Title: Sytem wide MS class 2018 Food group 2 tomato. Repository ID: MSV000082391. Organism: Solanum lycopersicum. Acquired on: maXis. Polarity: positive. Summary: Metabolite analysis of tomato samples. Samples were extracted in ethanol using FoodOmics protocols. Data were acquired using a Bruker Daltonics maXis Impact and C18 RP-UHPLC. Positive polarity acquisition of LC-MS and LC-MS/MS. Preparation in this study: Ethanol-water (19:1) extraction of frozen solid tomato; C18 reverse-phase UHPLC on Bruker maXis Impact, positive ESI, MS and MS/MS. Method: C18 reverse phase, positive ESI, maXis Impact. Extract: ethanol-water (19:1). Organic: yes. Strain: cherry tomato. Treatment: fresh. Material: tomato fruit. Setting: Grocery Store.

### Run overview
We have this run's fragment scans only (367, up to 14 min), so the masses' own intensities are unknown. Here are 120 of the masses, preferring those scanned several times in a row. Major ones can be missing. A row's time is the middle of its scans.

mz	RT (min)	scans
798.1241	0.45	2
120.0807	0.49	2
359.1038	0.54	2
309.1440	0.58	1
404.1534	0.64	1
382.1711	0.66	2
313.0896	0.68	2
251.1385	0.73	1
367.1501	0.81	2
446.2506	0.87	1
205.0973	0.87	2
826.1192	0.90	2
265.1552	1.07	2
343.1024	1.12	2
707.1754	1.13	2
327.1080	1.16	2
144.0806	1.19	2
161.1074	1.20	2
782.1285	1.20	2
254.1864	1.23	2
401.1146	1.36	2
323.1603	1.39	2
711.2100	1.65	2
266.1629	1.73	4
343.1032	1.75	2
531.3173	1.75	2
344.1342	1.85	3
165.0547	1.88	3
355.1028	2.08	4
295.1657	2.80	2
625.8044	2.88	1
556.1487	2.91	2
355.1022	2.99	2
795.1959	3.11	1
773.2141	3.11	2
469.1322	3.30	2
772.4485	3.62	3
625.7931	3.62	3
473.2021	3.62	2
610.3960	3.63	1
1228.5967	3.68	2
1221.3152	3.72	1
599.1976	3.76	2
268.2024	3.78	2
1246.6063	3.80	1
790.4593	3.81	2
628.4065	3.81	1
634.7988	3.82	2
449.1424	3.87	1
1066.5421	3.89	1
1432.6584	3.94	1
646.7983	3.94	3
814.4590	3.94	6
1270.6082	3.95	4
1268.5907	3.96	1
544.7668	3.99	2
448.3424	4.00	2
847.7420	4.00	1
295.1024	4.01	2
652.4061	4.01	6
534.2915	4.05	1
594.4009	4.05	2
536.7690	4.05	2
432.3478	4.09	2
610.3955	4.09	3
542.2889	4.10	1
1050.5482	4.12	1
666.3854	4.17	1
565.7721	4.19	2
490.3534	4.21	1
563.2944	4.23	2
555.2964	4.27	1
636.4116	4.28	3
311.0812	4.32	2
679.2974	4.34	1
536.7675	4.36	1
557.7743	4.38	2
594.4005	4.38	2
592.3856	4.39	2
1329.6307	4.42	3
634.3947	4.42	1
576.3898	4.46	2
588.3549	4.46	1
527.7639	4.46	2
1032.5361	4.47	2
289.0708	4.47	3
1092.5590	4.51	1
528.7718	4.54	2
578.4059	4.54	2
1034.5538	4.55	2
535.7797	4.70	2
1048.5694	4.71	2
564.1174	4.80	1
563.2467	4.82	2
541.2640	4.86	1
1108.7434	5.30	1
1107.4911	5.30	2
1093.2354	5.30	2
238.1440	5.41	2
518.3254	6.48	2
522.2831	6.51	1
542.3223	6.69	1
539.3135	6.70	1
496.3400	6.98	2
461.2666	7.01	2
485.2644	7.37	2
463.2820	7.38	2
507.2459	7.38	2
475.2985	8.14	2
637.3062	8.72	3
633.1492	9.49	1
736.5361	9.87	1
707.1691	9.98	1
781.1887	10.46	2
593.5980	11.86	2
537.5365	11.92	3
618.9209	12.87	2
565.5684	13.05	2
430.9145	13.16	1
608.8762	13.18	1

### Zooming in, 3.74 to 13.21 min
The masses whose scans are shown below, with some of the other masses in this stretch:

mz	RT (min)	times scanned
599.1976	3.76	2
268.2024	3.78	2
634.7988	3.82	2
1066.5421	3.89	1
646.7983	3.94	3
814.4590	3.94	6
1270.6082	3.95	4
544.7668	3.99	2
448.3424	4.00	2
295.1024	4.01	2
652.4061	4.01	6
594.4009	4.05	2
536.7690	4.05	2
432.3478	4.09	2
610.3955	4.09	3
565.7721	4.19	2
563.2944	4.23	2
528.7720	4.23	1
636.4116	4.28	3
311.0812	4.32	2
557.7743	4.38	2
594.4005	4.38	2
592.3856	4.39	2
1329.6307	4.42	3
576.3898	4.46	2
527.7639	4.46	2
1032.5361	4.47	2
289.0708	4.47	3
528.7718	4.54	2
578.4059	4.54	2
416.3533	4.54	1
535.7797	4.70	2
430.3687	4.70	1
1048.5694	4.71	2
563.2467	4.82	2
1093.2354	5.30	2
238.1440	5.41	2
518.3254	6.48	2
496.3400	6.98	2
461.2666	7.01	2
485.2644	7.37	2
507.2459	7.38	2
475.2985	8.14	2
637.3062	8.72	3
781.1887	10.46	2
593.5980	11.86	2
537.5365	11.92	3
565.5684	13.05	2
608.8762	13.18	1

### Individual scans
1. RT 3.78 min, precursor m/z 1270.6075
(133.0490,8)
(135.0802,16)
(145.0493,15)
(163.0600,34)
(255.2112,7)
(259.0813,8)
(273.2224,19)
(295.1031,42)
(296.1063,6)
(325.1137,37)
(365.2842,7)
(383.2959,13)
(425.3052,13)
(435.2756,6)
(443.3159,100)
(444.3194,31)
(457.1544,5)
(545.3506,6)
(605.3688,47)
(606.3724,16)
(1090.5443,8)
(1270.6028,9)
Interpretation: Composition C58H96NO29+; not identified further. Likely class: Steroids and steroid derivatives.
Annotated peaks: 133.0490 C5H9O4+; 135.0802 C9H11O+; 145.0493 C6H9O4+; 163.0600 C6H11O5+; 255.2112 C19H27+; 259.0813 C11H15O7+; 295.1031 C11H19O9+; 325.1137 C12H21O10+; 365.2842 C26H37O+; 425.3052 C28H41O3+; 435.2756 C25H39O6+; 443.3159 C28H43O4+; 457.1544 C17H29O14+; 1090.5443 C52H84NO23+; 1270.6028 precursor

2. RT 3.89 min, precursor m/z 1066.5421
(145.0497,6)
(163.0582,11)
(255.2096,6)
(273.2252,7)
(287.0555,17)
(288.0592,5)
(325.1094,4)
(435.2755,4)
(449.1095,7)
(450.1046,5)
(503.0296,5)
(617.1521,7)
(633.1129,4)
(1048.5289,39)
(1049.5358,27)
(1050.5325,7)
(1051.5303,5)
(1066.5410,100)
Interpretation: Neutral losses: H2O to 1048.5289. Low-mass fragments fit 145.0497 C6H9O4+. Formula: undetermined. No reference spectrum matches.

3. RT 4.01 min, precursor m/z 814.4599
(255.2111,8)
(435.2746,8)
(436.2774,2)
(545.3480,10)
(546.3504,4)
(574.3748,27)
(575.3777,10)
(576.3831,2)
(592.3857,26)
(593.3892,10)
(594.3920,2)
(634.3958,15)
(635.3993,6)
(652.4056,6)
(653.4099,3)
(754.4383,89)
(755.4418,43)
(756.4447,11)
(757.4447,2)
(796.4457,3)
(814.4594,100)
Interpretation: Neutral losses: C2H4O2 to 754.4383, C6H12O6 to 634.3958. Formula: undetermined. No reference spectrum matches.

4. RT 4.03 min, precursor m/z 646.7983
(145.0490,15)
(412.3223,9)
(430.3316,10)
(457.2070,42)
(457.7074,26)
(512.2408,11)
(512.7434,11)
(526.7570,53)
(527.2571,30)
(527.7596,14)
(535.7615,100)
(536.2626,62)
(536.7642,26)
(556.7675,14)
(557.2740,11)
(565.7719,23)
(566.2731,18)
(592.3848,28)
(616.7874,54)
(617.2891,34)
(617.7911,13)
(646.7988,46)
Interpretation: Neutral losses: CH2O to 616.7874. Formula: undetermined. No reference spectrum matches.

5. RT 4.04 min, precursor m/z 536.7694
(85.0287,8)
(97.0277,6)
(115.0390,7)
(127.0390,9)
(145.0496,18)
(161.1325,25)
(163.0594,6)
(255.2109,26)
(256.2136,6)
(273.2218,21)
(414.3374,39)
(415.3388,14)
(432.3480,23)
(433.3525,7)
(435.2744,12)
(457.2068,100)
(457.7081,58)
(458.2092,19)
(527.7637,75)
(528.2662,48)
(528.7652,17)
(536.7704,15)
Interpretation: Low-mass fragments fit 161.1325 C12H17+, 145.0496 C6H9O4+, 127.0390 C6H7O3+, 115.0390 C5H7O3+, 85.0287 C4H5O2+. Formula: undetermined. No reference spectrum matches.

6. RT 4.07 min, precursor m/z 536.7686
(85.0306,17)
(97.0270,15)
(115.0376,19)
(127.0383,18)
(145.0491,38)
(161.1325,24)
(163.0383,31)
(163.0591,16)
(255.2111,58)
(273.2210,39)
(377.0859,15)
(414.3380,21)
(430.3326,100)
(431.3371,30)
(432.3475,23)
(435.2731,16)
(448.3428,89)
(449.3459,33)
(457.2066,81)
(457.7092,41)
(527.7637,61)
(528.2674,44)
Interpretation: Low-mass fragments fit 161.1325 C12H17+. Formula: undetermined. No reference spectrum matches.

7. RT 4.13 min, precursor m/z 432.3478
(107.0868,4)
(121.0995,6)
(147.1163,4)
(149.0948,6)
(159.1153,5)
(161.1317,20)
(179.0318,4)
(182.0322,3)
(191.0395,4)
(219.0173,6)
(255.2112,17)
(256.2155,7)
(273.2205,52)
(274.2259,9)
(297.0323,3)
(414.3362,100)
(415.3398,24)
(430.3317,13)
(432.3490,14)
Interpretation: Tentatively CC1CNC2C(C)C3C(CC4C5CCC6CC(O)CCC6(C)C5CCC43C)OC2(O)C1 or a related isomer (C27H45NO3, [M+H]+). Likely class: Steroids and steroid derivatives. A better scan would help confirm this.
Annotated peaks: 161.1317 C12H17+; 255.2112 C19H27+; 273.2205 C19H29O+; 414.3362 C27H44NO2+ loss of H2O; 432.3490 precursor
Ranked candidates for C27H45NO3 [M+H]+: CC1CNC2C(C)C3C(CC4C5CCC6CC(O)CCC6(C)C5CCC43C)OC2(O)C1 0.32; CC1CNC2(CC1O)OC1CC3C4CCC5CC(O)CCC5(C)C4CCC3(C)C1C2C 0.05; Peimine, CC1CCC2N(C1)CC1C3CC4C(CC(O)C5CC(O)CCC54C)C3CCC1C2(C)O 0.03; none of these 0.60

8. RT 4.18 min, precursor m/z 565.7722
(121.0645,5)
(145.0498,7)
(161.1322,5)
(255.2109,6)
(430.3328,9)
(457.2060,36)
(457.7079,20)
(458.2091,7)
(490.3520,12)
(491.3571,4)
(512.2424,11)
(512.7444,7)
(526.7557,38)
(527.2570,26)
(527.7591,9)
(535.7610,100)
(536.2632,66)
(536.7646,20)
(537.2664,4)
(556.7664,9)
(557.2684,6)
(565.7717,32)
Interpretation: Neutral losses: CH2O to 535.7610. Low-mass fragments fit 161.1322 C12H17+, 145.0498 C6H9O4+, 121.0645 C8H9O+. Formula: undetermined. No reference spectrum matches.

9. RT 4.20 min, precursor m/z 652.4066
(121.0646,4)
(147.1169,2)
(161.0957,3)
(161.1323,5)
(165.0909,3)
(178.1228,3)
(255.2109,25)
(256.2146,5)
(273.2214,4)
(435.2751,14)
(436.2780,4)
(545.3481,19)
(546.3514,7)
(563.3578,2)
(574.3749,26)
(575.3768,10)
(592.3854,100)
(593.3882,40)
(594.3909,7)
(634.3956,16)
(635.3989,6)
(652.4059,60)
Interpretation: Likely formula C35H57NO10 ([M+H]+, ion C35H58NO10+).
Annotated peaks: 161.1323 C12H17+; 255.2109 C19H27+; 435.2751 C25H39O6+; 545.3481 C32H49O7+; 574.3749 C33H52NO7+ loss of C2H6O3; 592.3854 C33H54NO8+ loss of C2H4O2; 634.3956 C35H56NO9+ loss of H2O; 652.4059 precursor
Ranked candidates for C35H57NO10 [M+H]+: CC(=O)OC1CC(CO)CNC12OC1CC3C4CCC5CC(OC6OC(CO)C(O)C(O)C6O)CCC5(C)C4CCC3(C)C1C2C (in silico) 0.21; none of these 0.79

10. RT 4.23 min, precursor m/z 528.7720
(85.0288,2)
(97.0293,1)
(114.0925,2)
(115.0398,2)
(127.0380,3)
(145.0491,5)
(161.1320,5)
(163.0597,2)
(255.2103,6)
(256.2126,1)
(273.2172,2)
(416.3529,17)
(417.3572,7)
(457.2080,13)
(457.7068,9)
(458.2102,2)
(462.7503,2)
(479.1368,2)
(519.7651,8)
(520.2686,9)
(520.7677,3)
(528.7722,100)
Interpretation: Low-mass fragments fit 161.1320 C12H17+, 85.0288 C4H5O2+. Formula: undetermined. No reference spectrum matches.

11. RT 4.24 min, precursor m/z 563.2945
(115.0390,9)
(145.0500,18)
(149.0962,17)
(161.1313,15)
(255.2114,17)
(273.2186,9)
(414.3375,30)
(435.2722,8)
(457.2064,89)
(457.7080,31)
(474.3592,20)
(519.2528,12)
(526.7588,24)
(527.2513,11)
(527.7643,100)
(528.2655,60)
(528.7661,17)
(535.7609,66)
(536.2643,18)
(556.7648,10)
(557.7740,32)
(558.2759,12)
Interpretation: Low-mass fragments fit 149.0962 C10H13O+, 115.0390 C5H7O3+. Formula: undetermined. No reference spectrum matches.

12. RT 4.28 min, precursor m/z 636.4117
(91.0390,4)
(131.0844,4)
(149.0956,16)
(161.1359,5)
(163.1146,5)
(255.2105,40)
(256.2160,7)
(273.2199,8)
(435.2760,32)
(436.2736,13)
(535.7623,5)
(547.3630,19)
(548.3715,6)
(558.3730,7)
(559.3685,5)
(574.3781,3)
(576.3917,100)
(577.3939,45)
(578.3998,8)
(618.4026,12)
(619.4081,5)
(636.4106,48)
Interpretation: Composition C35H58NO9+; not identified further.

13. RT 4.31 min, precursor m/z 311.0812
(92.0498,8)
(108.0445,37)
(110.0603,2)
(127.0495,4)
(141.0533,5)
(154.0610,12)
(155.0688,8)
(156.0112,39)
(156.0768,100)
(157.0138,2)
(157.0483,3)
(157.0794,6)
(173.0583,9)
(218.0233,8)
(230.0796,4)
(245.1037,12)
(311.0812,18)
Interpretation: Likely Sulfadimethoxine, COc1cc(NS(=O)(=O)c2ccc(N)cc2)nc(OC)n1 (C12H14N4O4S, [M+H]+). Likely class: Benzene and substituted derivatives.
Annotated peaks: 92.0498 C6H6N+ (*c1ccc(N)cc1); 108.0445 C6H6NO+; 127.0495 C5H7N2O2+; 154.0610 C6H8N3O2+ (*Nc1cc(OC)nc(OC)n1); 156.0112 C6H6NO2S+ (*S(=O)(=O)c1ccc(N)cc1); 156.0768 C6H10N3O2+ (*Nc1cc(OC)nc(OC)n1); 218.0233 C6H8N3O4S+ (*S(=O)(=O)Nc1cc(OC)nc(OC)n1); 245.1037 C12H13N4O2+ loss of H2O2S; 311.0812 precursor
Ranked candidates for C12H14N4O4S [M+H]+: Sulfadimethoxine, COc1cc(NS(=O)(=O)c2ccc(N)cc2)nc(OC)n1 0.79; sulphamoprine, COc1cc(OC)nc(NS(=O)(=O)c2ccc(N)cc2)n1 0.09; Sulfadoxine, COc1ncnc(NS(=O)(=O)c2ccc(N)cc2)c1OC 0.05; none of these 0.07

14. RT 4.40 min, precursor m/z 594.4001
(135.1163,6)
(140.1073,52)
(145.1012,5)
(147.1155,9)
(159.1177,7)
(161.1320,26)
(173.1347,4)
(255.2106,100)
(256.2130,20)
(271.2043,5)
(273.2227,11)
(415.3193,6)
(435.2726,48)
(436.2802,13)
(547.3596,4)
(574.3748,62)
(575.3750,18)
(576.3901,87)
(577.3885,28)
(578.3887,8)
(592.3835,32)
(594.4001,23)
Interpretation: Ion formula probably C33H56NO8+.
Annotated peaks: 135.1163 C10H15+; 140.1073 C8H14NO+; 145.1012 C11H13+; 159.1177 C12H15+; 161.1320 C12H17+; 255.2106 C19H27+; 415.3193 C27H43O3+; 435.2726 C25H39O6+; 576.3901 C33H54NO7+ loss of H2O; 594.4001 precursor

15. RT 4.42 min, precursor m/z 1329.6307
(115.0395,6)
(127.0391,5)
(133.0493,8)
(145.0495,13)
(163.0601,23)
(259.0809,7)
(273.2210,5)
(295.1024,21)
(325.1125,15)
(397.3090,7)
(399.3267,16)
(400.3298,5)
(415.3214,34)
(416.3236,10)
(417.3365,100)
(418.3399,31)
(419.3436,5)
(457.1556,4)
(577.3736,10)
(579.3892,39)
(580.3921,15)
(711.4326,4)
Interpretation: Ion formula probably C61H101O31+.
Annotated peaks: 115.0395 C5H7O3+; 127.0391 C6H7O3+; 133.0493 C5H9O4+; 145.0495 C6H9O4+; 163.0601 C6H11O5+; 259.0809 C11H15O7+; 273.2210 C19H29O+; 295.1024 C11H19O9+; 325.1125 C12H21O10+; 397.3090 C27H41O2+; 399.3267 C27H43O2+; 415.3214 C27H43O3+; 417.3365 C27H45O3+; 457.1556 C17H29O14+

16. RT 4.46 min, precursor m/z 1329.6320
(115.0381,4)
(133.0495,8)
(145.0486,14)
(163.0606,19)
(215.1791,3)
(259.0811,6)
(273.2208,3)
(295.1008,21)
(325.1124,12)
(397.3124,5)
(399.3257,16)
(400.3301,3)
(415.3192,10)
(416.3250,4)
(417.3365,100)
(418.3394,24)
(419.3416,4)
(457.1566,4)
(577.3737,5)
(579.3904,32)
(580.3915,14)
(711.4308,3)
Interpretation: Ion formula probably C61H101O31+.
Annotated peaks: 115.0381 C5H7O3+; 133.0495 C5H9O4+; 145.0486 C6H9O4+; 163.0606 C6H11O5+; 259.0811 C11H15O7+; 325.1124 C12H21O10+; 399.3257 C27H43O2+; 415.3192 C27H43O3+; 417.3365 C27H45O3+

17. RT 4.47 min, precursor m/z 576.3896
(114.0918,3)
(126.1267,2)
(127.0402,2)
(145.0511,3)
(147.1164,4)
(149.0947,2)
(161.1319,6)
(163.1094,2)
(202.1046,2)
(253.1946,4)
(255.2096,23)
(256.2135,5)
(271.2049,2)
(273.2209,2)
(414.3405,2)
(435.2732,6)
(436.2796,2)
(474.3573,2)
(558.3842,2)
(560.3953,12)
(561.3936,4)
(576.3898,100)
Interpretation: Composition C33H54NO7+; not identified further.

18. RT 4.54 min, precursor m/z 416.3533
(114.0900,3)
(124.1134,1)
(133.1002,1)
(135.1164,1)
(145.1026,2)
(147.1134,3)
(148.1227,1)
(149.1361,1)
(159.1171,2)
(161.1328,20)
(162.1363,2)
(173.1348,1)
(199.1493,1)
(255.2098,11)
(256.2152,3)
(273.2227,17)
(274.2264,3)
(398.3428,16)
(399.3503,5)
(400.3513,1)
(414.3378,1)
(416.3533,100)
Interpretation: Ion formula probably C27H46NO2+. Possibly formed in the source.
Annotated peaks: 133.1002 C10H13+; 135.1164 C10H15+; 159.1171 C12H15+; 161.1328 C12H17+; 255.2098 C19H27+; 398.3428 C27H44NO+ loss of H2O; 399.3503 C27H45NO+•; 416.3533 precursor

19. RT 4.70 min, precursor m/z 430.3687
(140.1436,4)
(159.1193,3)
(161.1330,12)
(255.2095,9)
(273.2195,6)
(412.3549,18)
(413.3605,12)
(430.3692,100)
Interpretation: Ion formula probably C28H48NO2+. Possibly formed in the source.

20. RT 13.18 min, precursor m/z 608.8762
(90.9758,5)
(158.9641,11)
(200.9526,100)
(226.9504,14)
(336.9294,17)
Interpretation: Likely inorganic or metal-containing ion.

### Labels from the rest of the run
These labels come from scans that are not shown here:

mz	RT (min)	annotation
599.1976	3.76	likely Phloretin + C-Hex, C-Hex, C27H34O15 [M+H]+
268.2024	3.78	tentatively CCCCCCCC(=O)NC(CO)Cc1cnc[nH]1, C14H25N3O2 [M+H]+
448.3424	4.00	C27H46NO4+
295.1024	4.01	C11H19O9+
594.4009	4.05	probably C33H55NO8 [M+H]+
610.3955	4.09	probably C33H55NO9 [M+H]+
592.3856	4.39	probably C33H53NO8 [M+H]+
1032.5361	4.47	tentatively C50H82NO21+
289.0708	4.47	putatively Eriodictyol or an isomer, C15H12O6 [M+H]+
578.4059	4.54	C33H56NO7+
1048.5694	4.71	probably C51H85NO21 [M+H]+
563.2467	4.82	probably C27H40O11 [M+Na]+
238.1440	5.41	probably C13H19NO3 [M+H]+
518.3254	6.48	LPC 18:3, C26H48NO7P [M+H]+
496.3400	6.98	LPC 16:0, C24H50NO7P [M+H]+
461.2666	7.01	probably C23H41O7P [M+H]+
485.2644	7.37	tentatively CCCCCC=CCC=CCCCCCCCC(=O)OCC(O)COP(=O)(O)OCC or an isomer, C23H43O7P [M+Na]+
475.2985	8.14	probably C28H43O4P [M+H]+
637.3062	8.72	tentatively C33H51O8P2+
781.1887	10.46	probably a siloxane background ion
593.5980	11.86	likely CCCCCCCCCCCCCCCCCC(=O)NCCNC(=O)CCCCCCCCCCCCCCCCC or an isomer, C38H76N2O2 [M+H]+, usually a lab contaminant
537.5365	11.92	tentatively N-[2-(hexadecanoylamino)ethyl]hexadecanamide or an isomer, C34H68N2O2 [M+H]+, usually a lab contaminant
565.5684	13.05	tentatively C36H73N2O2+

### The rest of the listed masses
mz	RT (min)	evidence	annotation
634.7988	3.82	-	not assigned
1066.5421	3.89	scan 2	not assigned
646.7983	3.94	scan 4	not assigned
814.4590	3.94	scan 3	not assigned
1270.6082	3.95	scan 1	C58H96NO29+
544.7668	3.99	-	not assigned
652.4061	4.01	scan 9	probably C35H57NO10 [M+H]+
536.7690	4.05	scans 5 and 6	not assigned
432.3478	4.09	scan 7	tentatively CC1CNC2C(C)C3C(CC4C5CCC6CC(O)CCC6(C)C5CCC43C)OC2(O)C1 or an isomer, C27H45NO3 [M+H]+
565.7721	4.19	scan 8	not assigned
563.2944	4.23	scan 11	not assigned
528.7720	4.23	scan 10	not assigned
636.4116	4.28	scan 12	probably C35H58NO9+
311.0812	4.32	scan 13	likely Sulfadimethoxine, C12H14N4O4S [M+H]+, often an added standard
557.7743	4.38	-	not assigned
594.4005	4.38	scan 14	tentatively C33H56NO8+
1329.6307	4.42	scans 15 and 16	tentatively C61H101O31+
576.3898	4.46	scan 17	probably C33H54NO7+
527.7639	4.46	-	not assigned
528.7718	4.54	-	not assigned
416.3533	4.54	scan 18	tentatively C27H46NO2+
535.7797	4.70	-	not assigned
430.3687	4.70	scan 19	tentatively C28H48NO2+
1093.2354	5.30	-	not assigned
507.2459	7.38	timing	probably [M+2Na-H]+ of the molecule that gives 485.2644 (tentatively CCCCCC=CCC=CCCCCCCCC(=O)OCC(O)COP(=O)(O)OCC or an isomer)
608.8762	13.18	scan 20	probably an inorganic or metal-containing ion

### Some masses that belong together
- At 7.37 min, 2 masses probably come from one molecule, tentatively CCCCCC=CCC=CCCCCCCCC(=O)OCC(O)COP(=O)(O)OCC or an isomer (C23H43O7P): 485.2644 [M+Na]+ and 507.2459 [M+2Na-H]+.